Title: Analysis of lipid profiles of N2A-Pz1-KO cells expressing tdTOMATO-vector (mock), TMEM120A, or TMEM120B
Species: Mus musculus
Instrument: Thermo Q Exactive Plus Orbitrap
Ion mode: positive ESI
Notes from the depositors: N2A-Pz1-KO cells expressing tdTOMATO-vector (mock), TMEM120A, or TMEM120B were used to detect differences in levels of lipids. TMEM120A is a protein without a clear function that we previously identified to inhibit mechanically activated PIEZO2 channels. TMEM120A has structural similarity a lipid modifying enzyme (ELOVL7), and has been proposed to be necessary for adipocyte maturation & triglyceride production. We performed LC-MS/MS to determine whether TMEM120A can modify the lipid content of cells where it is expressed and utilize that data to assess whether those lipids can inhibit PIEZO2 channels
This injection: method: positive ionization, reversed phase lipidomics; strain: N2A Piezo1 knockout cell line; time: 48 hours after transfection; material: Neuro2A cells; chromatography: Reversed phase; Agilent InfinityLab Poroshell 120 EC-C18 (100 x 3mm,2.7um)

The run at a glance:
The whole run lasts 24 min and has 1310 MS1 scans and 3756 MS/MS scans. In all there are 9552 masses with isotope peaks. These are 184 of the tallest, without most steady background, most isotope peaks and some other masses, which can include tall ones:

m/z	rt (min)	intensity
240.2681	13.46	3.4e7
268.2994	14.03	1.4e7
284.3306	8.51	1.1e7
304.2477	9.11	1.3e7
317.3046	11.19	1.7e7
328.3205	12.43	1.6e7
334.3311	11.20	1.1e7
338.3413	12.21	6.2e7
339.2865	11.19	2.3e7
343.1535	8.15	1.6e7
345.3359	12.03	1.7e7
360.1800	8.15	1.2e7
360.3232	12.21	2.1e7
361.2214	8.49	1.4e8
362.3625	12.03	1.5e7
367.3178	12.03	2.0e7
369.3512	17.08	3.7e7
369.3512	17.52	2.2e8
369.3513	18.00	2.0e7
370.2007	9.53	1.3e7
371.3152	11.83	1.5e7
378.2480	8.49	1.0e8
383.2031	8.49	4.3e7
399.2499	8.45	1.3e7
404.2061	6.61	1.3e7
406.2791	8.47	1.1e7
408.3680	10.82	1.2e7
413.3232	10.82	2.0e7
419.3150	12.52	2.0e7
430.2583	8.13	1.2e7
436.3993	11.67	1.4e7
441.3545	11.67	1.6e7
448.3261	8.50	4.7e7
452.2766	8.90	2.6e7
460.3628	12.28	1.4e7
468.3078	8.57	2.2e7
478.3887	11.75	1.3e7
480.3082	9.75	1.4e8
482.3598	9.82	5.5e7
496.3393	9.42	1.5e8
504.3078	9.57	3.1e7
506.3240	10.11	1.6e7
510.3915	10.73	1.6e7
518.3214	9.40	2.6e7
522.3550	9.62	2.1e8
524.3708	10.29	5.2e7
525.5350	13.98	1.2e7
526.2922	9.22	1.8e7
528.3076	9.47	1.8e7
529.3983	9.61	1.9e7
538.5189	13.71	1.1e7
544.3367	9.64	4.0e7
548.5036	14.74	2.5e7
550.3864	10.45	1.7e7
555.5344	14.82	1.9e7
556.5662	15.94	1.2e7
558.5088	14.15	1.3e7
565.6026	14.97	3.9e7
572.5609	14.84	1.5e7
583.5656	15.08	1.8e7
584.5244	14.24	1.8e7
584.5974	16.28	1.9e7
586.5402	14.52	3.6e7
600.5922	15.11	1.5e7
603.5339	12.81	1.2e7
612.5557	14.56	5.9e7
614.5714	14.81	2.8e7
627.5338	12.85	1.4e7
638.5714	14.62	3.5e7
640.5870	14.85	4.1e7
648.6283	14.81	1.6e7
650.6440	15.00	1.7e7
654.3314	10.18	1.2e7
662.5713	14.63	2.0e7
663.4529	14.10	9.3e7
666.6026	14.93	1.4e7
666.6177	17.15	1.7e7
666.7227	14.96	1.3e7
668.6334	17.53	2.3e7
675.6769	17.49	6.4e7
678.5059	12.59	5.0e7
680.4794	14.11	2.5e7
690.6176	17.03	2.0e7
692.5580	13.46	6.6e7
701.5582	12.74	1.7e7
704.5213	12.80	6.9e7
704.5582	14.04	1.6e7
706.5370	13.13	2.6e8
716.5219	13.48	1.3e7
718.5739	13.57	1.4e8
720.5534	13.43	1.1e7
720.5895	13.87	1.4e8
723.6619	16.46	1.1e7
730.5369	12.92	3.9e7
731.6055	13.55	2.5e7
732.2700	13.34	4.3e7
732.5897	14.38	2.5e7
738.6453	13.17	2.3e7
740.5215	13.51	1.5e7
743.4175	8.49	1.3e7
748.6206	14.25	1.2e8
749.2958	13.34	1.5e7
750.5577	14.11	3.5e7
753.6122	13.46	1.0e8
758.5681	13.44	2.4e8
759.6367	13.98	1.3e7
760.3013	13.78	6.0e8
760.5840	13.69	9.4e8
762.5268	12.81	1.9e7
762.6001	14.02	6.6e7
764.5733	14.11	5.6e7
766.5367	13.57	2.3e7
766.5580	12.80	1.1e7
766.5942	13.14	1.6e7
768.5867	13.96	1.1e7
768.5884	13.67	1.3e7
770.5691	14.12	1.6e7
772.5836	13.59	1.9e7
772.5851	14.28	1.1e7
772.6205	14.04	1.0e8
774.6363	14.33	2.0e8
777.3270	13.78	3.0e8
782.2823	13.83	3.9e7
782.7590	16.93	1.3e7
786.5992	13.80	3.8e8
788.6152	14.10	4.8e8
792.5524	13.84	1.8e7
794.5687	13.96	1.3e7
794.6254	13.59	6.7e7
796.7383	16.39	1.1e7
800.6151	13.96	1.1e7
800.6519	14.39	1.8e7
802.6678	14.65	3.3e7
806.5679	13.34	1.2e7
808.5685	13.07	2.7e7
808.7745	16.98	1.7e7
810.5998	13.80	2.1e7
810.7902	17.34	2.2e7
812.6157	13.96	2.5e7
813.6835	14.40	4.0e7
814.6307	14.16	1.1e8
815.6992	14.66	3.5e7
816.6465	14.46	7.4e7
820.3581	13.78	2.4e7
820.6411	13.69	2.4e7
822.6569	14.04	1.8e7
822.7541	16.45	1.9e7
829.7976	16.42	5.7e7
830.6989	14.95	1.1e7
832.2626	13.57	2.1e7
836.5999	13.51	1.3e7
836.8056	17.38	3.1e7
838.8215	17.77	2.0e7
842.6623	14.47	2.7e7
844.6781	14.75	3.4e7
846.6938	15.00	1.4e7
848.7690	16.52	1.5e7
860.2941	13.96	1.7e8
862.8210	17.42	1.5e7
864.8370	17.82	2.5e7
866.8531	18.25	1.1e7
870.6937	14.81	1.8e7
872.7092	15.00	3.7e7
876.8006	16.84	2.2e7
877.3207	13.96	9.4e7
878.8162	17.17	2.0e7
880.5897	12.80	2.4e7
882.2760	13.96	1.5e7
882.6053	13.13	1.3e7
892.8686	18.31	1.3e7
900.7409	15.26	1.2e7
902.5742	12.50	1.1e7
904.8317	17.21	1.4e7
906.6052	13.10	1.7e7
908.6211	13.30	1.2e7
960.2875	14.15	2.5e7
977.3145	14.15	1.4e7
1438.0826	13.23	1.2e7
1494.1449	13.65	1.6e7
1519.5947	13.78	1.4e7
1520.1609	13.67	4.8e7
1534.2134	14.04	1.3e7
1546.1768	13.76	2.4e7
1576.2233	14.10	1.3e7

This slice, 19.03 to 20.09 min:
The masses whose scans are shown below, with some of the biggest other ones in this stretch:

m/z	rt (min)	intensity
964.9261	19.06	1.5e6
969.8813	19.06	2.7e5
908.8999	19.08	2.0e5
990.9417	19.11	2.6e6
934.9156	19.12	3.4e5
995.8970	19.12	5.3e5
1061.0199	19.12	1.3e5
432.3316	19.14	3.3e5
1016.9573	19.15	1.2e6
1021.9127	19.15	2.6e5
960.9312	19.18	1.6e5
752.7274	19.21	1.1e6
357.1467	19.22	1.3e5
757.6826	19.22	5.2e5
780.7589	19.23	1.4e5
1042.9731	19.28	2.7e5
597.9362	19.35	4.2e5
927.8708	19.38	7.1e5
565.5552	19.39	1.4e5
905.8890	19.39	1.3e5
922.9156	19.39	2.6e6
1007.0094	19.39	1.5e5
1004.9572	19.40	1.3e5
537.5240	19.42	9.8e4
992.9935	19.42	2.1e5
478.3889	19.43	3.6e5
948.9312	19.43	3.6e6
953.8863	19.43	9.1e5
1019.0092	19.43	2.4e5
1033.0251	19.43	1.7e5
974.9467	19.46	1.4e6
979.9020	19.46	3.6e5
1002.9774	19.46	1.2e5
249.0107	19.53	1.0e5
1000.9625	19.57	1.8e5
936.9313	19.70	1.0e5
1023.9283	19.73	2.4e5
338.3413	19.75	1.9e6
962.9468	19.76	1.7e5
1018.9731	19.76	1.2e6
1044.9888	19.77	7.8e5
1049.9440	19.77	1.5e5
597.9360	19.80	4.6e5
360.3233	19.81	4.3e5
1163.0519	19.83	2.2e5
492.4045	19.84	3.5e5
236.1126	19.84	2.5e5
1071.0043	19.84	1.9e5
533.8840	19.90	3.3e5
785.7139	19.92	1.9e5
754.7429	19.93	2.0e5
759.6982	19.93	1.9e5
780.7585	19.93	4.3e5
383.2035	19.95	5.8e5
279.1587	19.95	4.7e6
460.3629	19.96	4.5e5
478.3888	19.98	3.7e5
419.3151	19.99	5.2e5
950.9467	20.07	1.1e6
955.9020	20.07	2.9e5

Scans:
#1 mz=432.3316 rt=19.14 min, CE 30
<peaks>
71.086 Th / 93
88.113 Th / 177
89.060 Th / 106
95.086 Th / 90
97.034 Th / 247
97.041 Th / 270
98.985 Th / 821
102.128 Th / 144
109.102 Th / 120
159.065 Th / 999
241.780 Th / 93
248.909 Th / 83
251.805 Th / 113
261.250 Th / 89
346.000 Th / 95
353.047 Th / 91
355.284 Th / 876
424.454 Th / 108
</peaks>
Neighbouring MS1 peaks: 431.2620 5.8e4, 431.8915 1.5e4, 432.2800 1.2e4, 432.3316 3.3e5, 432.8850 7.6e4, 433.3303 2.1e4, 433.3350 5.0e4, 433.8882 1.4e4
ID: Best ion formula, uncertain: C23H46NO6+.
Fragment ions:
m/z 71.086 C5H11+
m/z 95.086 C7H11+
m/z 109.102 C8H13+
m/z 159.065 C7H11O4+
m/z 355.284 C21H39O4+ (C2H7NO2 lost)

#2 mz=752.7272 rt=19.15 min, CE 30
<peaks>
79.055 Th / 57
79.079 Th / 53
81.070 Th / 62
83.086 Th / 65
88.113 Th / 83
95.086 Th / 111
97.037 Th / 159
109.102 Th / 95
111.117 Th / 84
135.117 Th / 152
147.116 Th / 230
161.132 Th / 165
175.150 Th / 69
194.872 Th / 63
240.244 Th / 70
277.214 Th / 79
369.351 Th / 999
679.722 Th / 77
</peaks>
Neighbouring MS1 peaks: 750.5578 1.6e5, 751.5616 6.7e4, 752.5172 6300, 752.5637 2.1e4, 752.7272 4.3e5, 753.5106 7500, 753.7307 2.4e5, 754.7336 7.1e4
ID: Fragments are those of a cholesteryl ester. Mass fits CE 24:1, C51H90O2, as [M+NH4]+. The chain is known only by its carbons and double bonds.
Fragment ions:
m/z 79.055 C6H7+
m/z 81.070 C6H9+
m/z 83.086 C6H11+
m/z 88.113 C5H14N+
m/z 95.086 C7H11+
m/z 109.102 C8H13+
m/z 111.117 C8H15+
m/z 135.117 C10H15+
m/z 147.116 C11H15+
m/z 175.150 C13H19+

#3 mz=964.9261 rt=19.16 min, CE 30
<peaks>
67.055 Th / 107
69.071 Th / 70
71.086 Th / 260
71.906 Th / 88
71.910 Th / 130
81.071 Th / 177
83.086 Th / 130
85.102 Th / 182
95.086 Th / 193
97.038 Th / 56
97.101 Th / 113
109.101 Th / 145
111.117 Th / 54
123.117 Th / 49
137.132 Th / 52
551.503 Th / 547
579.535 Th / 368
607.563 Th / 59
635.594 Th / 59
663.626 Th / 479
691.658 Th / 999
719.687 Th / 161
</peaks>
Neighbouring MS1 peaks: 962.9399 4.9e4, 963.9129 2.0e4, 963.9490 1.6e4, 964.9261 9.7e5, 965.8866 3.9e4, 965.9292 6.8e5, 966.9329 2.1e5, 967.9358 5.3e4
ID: triacylglycerol; TG 58:0; C61H118O6; [M+NH4]+.
Fragment ions:
m/z 67.055 C5H7+
m/z 69.071 C5H9+
m/z 71.086 C5H11+
m/z 81.071 C6H9+
m/z 83.086 C6H11+
m/z 85.102 C6H13+
m/z 95.086 C7H11+
m/z 97.101 C7H13+
m/z 109.101 C8H13+
m/z 111.117 C8H15+
m/z 123.117 C9H15+
m/z 137.132 C10H17+
m/z 579.535 C37H71O4+

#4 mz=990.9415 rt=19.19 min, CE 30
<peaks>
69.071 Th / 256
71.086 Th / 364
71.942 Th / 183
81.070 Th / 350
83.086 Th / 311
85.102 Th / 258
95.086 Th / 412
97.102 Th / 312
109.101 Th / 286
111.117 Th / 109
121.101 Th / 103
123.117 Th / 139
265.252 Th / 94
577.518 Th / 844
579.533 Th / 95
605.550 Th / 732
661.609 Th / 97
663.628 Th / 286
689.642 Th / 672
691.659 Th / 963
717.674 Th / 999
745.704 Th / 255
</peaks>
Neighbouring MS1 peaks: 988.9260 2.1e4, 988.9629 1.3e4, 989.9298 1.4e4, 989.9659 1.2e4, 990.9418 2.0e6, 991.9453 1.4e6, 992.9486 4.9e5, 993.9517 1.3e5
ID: Lipid: TG 60:1 (C63H120O6, [M+NH4]+).
Fragment ions:
m/z 69.071 C5H9+
m/z 71.086 C5H11+
m/z 81.070 C6H9+
m/z 83.086 C6H11+
m/z 85.102 C6H13+
m/z 95.086 C7H11+
m/z 97.102 C7H13+
m/z 109.101 C8H13+
m/z 111.117 C8H15+
m/z 121.101 C9H13+
m/z 123.117 C9H15+
m/z 265.252 C18H33O+
m/z 605.550 C39H73O4+

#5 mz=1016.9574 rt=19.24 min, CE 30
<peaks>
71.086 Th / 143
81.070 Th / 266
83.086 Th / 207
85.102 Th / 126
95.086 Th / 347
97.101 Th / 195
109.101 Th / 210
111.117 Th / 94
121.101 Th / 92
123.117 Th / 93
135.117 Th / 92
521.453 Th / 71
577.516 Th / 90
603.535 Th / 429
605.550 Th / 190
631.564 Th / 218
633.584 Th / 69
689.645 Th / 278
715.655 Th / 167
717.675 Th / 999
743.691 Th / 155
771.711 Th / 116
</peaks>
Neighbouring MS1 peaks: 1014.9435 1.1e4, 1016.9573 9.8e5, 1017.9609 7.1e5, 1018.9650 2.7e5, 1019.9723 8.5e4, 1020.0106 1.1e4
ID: Lipid: TG 62:2 (C65H122O6, [M+NH4]+). Only the total of carbons and double bonds is known.
Fragment ions:
m/z 71.086 C5H11+
m/z 81.070 C6H9+
m/z 83.086 C6H11+
m/z 85.102 C6H13+
m/z 95.086 C7H11+
m/z 97.101 C7H13+
m/z 109.101 C8H13+
m/z 111.117 C8H15+
m/z 121.101 C9H13+
m/z 123.117 C9H15+
m/z 135.117 C10H15+
m/z 603.535 C39H71O4+
m/z 605.550 C39H73O4+
m/z 633.584 C41H77O4+
m/z 689.645 C45H85O4+
m/z 743.691 C49H91O4+
m/z 771.711 C50H93NO4+•

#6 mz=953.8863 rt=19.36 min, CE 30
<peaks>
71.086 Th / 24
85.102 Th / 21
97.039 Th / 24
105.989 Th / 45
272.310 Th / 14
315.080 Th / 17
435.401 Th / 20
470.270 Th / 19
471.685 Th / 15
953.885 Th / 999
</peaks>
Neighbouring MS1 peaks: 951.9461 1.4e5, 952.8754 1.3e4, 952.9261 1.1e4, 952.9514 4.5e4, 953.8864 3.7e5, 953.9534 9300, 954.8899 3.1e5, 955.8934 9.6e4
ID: Best ion formula, uncertain: C61H118NaO5+. This ion alone may not settle the call.

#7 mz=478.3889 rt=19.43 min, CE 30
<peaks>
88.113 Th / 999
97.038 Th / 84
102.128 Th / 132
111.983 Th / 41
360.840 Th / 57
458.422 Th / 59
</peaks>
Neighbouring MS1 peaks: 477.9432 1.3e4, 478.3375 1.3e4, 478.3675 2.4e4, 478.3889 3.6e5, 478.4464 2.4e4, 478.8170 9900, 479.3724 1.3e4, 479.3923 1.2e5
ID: Best ion formula, uncertain: C29H52NO4+.
Fragment ions:
m/z 88.113 C5H14N+
m/z 102.128 C6H16N+

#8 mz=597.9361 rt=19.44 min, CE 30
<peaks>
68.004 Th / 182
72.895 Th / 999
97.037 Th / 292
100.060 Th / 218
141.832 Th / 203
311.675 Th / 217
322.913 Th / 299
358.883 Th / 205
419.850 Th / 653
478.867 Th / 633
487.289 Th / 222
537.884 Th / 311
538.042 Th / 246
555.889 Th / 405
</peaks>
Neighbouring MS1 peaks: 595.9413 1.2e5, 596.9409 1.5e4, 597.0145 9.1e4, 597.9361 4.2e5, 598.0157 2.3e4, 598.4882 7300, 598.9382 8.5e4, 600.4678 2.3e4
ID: Likely inorganic or metal-containing ion.

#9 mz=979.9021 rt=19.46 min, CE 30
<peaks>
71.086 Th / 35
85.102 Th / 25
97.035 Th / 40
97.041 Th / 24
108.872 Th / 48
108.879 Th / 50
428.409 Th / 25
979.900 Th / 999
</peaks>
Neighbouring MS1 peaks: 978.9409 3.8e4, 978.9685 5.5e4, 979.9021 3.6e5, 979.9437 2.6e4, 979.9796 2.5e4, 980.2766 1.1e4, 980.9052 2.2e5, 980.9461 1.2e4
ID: Ion formula C63H120NaO5+; adduct and structure open. This ion alone may not settle the call.

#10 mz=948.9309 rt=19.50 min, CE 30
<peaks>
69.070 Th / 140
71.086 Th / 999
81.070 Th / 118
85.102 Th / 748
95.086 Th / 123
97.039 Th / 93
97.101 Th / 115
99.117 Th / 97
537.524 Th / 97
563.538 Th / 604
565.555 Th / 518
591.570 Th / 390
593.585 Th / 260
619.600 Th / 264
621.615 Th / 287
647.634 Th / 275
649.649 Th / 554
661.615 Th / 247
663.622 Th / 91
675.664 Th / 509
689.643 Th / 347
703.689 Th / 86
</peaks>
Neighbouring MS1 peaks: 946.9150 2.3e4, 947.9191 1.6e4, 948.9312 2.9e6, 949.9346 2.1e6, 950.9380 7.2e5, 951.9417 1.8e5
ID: Best ion formula, uncertain: C61H122NO5+.

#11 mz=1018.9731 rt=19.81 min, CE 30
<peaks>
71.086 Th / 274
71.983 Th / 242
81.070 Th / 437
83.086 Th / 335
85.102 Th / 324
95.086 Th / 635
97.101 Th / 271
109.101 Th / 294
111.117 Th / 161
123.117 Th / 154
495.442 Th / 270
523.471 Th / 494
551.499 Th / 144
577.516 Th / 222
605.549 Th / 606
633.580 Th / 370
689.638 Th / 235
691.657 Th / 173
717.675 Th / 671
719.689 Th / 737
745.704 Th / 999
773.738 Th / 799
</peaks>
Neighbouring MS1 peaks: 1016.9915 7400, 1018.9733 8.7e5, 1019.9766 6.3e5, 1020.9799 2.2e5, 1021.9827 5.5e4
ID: [M+NH4]+ of TG 62:1, C65H124O6 (rule-based lipid annotation).
Fragment ions:
m/z 71.086 C5H11+
m/z 81.070 C6H9+
m/z 83.086 C6H11+
m/z 85.102 C6H13+
m/z 95.086 C7H11+
m/z 97.101 C7H13+
m/z 109.101 C8H13+
m/z 111.117 C8H15+
m/z 123.117 C9H15+
m/z 495.442 C31H59O4+
m/z 773.738 C51H97O4+

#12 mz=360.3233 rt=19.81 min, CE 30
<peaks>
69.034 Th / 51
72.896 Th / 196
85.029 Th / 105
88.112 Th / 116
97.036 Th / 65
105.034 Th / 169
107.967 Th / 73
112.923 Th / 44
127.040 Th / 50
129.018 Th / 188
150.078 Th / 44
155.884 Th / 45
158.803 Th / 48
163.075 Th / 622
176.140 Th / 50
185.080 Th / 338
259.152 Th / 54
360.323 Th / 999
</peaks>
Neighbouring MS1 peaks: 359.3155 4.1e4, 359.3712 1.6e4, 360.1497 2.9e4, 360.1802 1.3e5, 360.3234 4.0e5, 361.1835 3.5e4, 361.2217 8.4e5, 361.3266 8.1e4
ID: Ion formula C22H43NNaO+; adduct and structure open. This ion alone may not settle the call.

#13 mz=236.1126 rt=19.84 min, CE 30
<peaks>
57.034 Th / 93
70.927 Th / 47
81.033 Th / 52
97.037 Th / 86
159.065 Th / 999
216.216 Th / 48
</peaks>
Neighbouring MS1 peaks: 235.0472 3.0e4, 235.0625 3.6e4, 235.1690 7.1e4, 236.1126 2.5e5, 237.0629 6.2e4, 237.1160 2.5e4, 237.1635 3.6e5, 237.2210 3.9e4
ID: Tentatively triacetin, CC(=O)OCC(COC(C)=O)OC(C)=O or a related isomer (C9H14O6, [M+NH4]+).
Fragment ions:
m/z 57.034 C3H5O+ (C6H13NO5 lost)
m/z 159.065 C7H11O4+ (C2H7NO2 lost)
Chance of each structure for C9H14O6 [M+NH4]+:
triacetin, CC(=O)OCC(COC(C)=O)OC(C)=O (0.48)
none of these (0.52)

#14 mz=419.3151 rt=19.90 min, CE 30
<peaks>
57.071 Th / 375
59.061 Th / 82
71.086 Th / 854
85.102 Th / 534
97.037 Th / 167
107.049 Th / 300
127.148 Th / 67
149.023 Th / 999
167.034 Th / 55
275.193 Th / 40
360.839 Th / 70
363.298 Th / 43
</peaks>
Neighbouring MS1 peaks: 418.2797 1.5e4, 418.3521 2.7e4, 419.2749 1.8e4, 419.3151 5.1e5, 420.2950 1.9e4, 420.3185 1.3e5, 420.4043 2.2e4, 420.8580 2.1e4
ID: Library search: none. Formula: undetermined. Fragments with one fitting formula: 107.049 C7H7O+, 85.102 C6H13+, 71.086 C5H11+.

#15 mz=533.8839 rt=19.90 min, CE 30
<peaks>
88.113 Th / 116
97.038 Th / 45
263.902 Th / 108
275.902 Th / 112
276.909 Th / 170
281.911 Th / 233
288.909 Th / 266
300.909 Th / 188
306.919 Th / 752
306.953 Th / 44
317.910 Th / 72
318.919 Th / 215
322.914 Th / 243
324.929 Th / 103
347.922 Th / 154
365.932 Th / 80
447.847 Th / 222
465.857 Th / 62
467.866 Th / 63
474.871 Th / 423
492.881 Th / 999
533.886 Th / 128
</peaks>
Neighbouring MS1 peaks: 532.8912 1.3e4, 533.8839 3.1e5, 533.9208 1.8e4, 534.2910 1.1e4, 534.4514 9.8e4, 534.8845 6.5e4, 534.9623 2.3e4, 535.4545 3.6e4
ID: Likely inorganic or metal-containing ion.

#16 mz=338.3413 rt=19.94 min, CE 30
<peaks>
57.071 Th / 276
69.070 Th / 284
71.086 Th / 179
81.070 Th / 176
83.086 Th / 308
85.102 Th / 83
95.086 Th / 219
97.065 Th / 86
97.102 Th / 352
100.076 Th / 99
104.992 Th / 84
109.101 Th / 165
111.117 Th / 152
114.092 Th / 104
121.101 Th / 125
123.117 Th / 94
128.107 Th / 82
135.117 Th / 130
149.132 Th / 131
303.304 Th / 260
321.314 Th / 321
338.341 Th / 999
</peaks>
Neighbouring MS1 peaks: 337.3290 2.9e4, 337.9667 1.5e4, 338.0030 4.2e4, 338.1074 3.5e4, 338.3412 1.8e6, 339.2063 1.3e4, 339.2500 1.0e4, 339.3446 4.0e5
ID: C22H44NO+; most likely C22H43NO as [M+H]+. No structure assigned. Class: Fatty Acyls.
Fragment ions:
m/z 57.071 C4H9+
m/z 69.070 C5H9+
m/z 71.086 C5H11+
m/z 81.070 C6H9+
m/z 83.086 C6H11+
m/z 85.102 C6H13+
m/z 95.086 C7H11+
m/z 97.065 C6H9O+
m/z 97.102 C7H13+
m/z 100.076 C5H10NO+
m/z 109.101 C8H13+
m/z 111.117 C8H15+
m/z 114.092 C6H12NO+
m/z 121.101 C9H13+
m/z 123.117 C9H15+
m/z 128.107 C7H14NO+
m/z 135.117 C10H15+
m/z 149.132 C11H17+
m/z 338.341 precursor

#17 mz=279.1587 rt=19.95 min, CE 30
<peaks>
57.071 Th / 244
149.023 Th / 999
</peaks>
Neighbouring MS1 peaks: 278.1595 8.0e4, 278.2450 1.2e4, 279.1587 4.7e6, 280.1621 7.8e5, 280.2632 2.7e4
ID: C16H23O4+; most likely C16H22O4 as [M+H]+. No structure assigned. Class: Benzene and substituted derivatives.
Fragment ions:
m/z 57.071 C4H9+
m/z 149.023 C8H5O3+ (C8H18O lost)

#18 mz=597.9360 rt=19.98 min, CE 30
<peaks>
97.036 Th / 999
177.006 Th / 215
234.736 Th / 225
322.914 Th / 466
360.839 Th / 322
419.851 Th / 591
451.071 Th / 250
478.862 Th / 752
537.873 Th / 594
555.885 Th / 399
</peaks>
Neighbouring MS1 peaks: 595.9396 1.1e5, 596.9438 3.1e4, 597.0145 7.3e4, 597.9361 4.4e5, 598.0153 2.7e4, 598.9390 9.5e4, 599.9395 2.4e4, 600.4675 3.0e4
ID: Likely inorganic or metal-containing ion.

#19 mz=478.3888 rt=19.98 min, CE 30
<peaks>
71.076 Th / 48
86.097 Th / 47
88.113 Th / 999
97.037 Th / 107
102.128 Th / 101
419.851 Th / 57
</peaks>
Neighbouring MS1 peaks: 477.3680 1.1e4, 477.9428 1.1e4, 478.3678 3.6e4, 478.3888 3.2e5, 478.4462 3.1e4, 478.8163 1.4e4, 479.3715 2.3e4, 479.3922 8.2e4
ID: Best ion formula, uncertain: C29H52NO4+.
Fragment ions:
m/z 86.097 C5H12N+
m/z 88.113 C5H14N+
m/z 102.128 C6H16N+

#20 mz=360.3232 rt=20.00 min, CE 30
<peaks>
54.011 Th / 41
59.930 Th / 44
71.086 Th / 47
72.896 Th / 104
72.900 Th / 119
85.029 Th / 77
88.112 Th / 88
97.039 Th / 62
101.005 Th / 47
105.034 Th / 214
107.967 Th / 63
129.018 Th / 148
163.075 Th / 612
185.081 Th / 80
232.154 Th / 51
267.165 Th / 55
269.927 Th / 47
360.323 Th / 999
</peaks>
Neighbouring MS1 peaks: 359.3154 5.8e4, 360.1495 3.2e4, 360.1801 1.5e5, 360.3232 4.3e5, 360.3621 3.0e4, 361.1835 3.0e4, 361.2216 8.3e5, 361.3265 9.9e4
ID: Ion formula C22H43NNaO+; adduct and structure open. This ion alone may not settle the call.

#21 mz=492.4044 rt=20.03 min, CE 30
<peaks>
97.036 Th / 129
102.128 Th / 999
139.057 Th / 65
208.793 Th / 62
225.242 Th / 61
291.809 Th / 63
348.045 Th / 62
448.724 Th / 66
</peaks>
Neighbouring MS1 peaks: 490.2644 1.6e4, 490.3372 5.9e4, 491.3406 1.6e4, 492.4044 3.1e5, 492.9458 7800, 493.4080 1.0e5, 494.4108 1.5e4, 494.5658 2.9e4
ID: Best ion formula, uncertain: C30H54NO4+. A better scan would help confirm this.

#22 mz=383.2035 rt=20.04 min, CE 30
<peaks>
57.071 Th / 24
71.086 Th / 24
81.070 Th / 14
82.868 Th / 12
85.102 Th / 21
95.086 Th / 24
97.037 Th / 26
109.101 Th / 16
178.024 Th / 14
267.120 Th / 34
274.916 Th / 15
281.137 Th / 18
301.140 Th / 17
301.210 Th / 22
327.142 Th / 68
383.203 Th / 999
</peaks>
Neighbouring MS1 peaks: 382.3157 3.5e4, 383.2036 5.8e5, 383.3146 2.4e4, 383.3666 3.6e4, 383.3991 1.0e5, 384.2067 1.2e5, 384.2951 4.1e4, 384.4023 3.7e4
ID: Tentatively Tributyl citrate, CCCCOC(=O)CC(O)(CC(=O)OCCCC)C(=O)OCCCC or a related isomer (C18H32O7, [M+Na]+).
Fragment ions:
m/z 57.071 C4H9+
m/z 71.086 C5H11+
m/z 81.070 C6H9+
m/z 85.102 C6H13+
m/z 95.086 C7H11+
m/z 109.101 C8H13+
m/z 281.137 C13H22NaO5+ (C5H10O2 lost)
m/z 327.142 C14H24NaO7+ (C4H8 lost)
m/z 383.203 precursor
Chance of each structure for C18H32O7 [M+Na]+:
Tributyl citrate, CCCCOC(=O)CC(O)(CC(=O)OCCCC)C(=O)OCCCC (0.37)
tris(2-methylpropyl) 2-hydroxypropane-1,2,3-tricarboxylate, CC(C)COC(=O)CC(O)(CC(=O)OCC(C)C)C(=O)OCC(C)C (0.22)
none of these (0.41)

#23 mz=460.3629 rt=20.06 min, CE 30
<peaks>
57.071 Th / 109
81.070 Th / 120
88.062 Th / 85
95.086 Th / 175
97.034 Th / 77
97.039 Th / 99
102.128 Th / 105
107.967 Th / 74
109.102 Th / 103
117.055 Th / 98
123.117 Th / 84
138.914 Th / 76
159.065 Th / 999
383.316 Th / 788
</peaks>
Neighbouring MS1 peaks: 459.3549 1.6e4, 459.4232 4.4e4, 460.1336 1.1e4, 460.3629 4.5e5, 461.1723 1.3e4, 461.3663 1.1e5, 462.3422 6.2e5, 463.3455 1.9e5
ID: Best ion formula, uncertain: C25H50NO6+.
Fragment ions:
m/z 57.071 C4H9+
m/z 81.070 C6H9+
m/z 95.086 C7H11+
m/z 109.102 C8H13+
m/z 117.055 C5H9O3+
m/z 123.117 C9H15+
m/z 159.065 C7H11O4+
m/z 383.316 C23H43O4+ (C2H7NO2 lost)

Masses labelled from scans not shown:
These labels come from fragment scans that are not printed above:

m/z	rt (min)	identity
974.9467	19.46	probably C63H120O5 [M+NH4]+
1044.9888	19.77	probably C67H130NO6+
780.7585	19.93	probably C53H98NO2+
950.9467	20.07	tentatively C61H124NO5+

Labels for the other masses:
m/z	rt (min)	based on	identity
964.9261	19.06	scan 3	TG 58:0, C61H118O6 [M+NH4]+
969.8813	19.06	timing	probably [M+Na]+ of the molecule that gives 964.9261 (TG 58:0)
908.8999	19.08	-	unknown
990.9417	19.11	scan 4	TG 60:1, C63H120O6 [M+NH4]+
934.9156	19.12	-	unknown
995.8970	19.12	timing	probably [M+Na]+ of the molecule that gives 990.9417 (TG 60:1)
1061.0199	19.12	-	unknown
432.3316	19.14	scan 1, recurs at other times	tentatively C23H46NO6+ (perhaps background, or a peak's tail)
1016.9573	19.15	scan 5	TG 62:2, C65H122O6 [M+NH4]+
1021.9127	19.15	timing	probably [M+Na]+ of the molecule that gives 1016.9573 (TG 62:2)
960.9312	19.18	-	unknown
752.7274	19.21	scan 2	CE 24:1, C51H90O2 [M+NH4]+
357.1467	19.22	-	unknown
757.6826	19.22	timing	probably [M+Na]+ of the molecule that gives 752.7274 (CE 24:1)
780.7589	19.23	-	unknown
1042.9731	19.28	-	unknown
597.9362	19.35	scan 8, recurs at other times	probably an inorganic or metal-containing ion (perhaps background, or a peak's tail)
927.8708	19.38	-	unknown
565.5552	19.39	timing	probably an in-source fragment of the molecule that gives 948.9312 (tentatively C61H122NO5+)
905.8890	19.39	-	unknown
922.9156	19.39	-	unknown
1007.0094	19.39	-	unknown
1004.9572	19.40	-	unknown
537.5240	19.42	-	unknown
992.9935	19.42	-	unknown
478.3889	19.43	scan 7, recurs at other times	tentatively C29H52NO4+ (perhaps background, or a peak's tail)
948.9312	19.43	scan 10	tentatively C61H122NO5+
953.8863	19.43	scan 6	tentatively C61H118NaO5+
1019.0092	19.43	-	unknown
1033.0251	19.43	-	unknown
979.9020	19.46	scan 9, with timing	probably [M+Na]+ of the molecule that gives 974.9467 (C63H120O5)
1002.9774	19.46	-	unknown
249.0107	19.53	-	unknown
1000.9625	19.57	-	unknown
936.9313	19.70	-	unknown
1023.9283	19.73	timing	probably [M+Na]+ of the molecule that gives 1018.9731 (TG 62:1)
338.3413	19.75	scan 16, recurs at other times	probably C22H43NO [M+H]+ (perhaps background, or a peak's tail)
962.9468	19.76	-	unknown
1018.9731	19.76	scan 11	TG 62:1, C65H124O6 [M+NH4]+
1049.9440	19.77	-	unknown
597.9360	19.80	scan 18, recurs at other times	probably an inorganic or metal-containing ion (perhaps background, or a peak's tail)
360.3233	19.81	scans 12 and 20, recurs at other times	probably C22H43NNaO+ (perhaps background, or a peak's tail)
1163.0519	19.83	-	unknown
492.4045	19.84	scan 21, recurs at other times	tentatively C30H54NO4+ (perhaps background, or a peak's tail)
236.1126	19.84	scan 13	tentatively triacetin or an isomer, C9H14O6 [M+NH4]+
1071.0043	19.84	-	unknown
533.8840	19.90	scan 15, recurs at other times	probably an inorganic or metal-containing ion (perhaps background, or a peak's tail)
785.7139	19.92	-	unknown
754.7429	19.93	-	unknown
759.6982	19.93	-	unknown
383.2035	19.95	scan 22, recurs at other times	tentatively Tributyl citrate or an isomer, C18H32O7 [M+Na]+, usually a lab contaminant (perhaps background, or a peak's tail)
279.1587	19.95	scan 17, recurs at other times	probably C16H22O4 [M+H]+ (perhaps background, or a peak's tail)
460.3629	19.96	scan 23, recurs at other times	tentatively C25H50NO6+ (perhaps background, or a peak's tail)
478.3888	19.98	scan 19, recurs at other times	tentatively C29H52NO4+ (perhaps background, or a peak's tail)
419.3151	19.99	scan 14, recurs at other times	unknown (perhaps background, or a peak's tail)
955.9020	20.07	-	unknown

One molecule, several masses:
- At 19.06 min, 2 masses probably come from one molecule, TG 58:0 (C61H118O6): 964.9261 [M+NH4]+ and 969.8813 [M+Na]+.
- At 19.11 min, 2 masses probably come from one molecule, TG 60:1 (C63H120O6): 990.9417 [M+NH4]+ and 995.8970 [M+Na]+.
- At 19.15 min, 2 masses probably come from one molecule, TG 62:2 (C65H122O6): 1016.9573 [M+NH4]+ and 1021.9127 [M+Na]+.
- At 19.21 min, 2 masses probably come from one molecule, CE 24:1 (C51H90O2): 752.7274 [M+NH4]+ and 757.6826 [M+Na]+.
- At 19.46 min, 2 masses probably come from one molecule, C63H120O5: 974.9467 [M+NH4]+ and 979.9020 [M+Na]+.
- At 19.76 min, 2 masses probably come from one molecule, TG 62:1 (C65H124O6): 1018.9731 [M+NH4]+ and 1023.9283 [M+Na]+.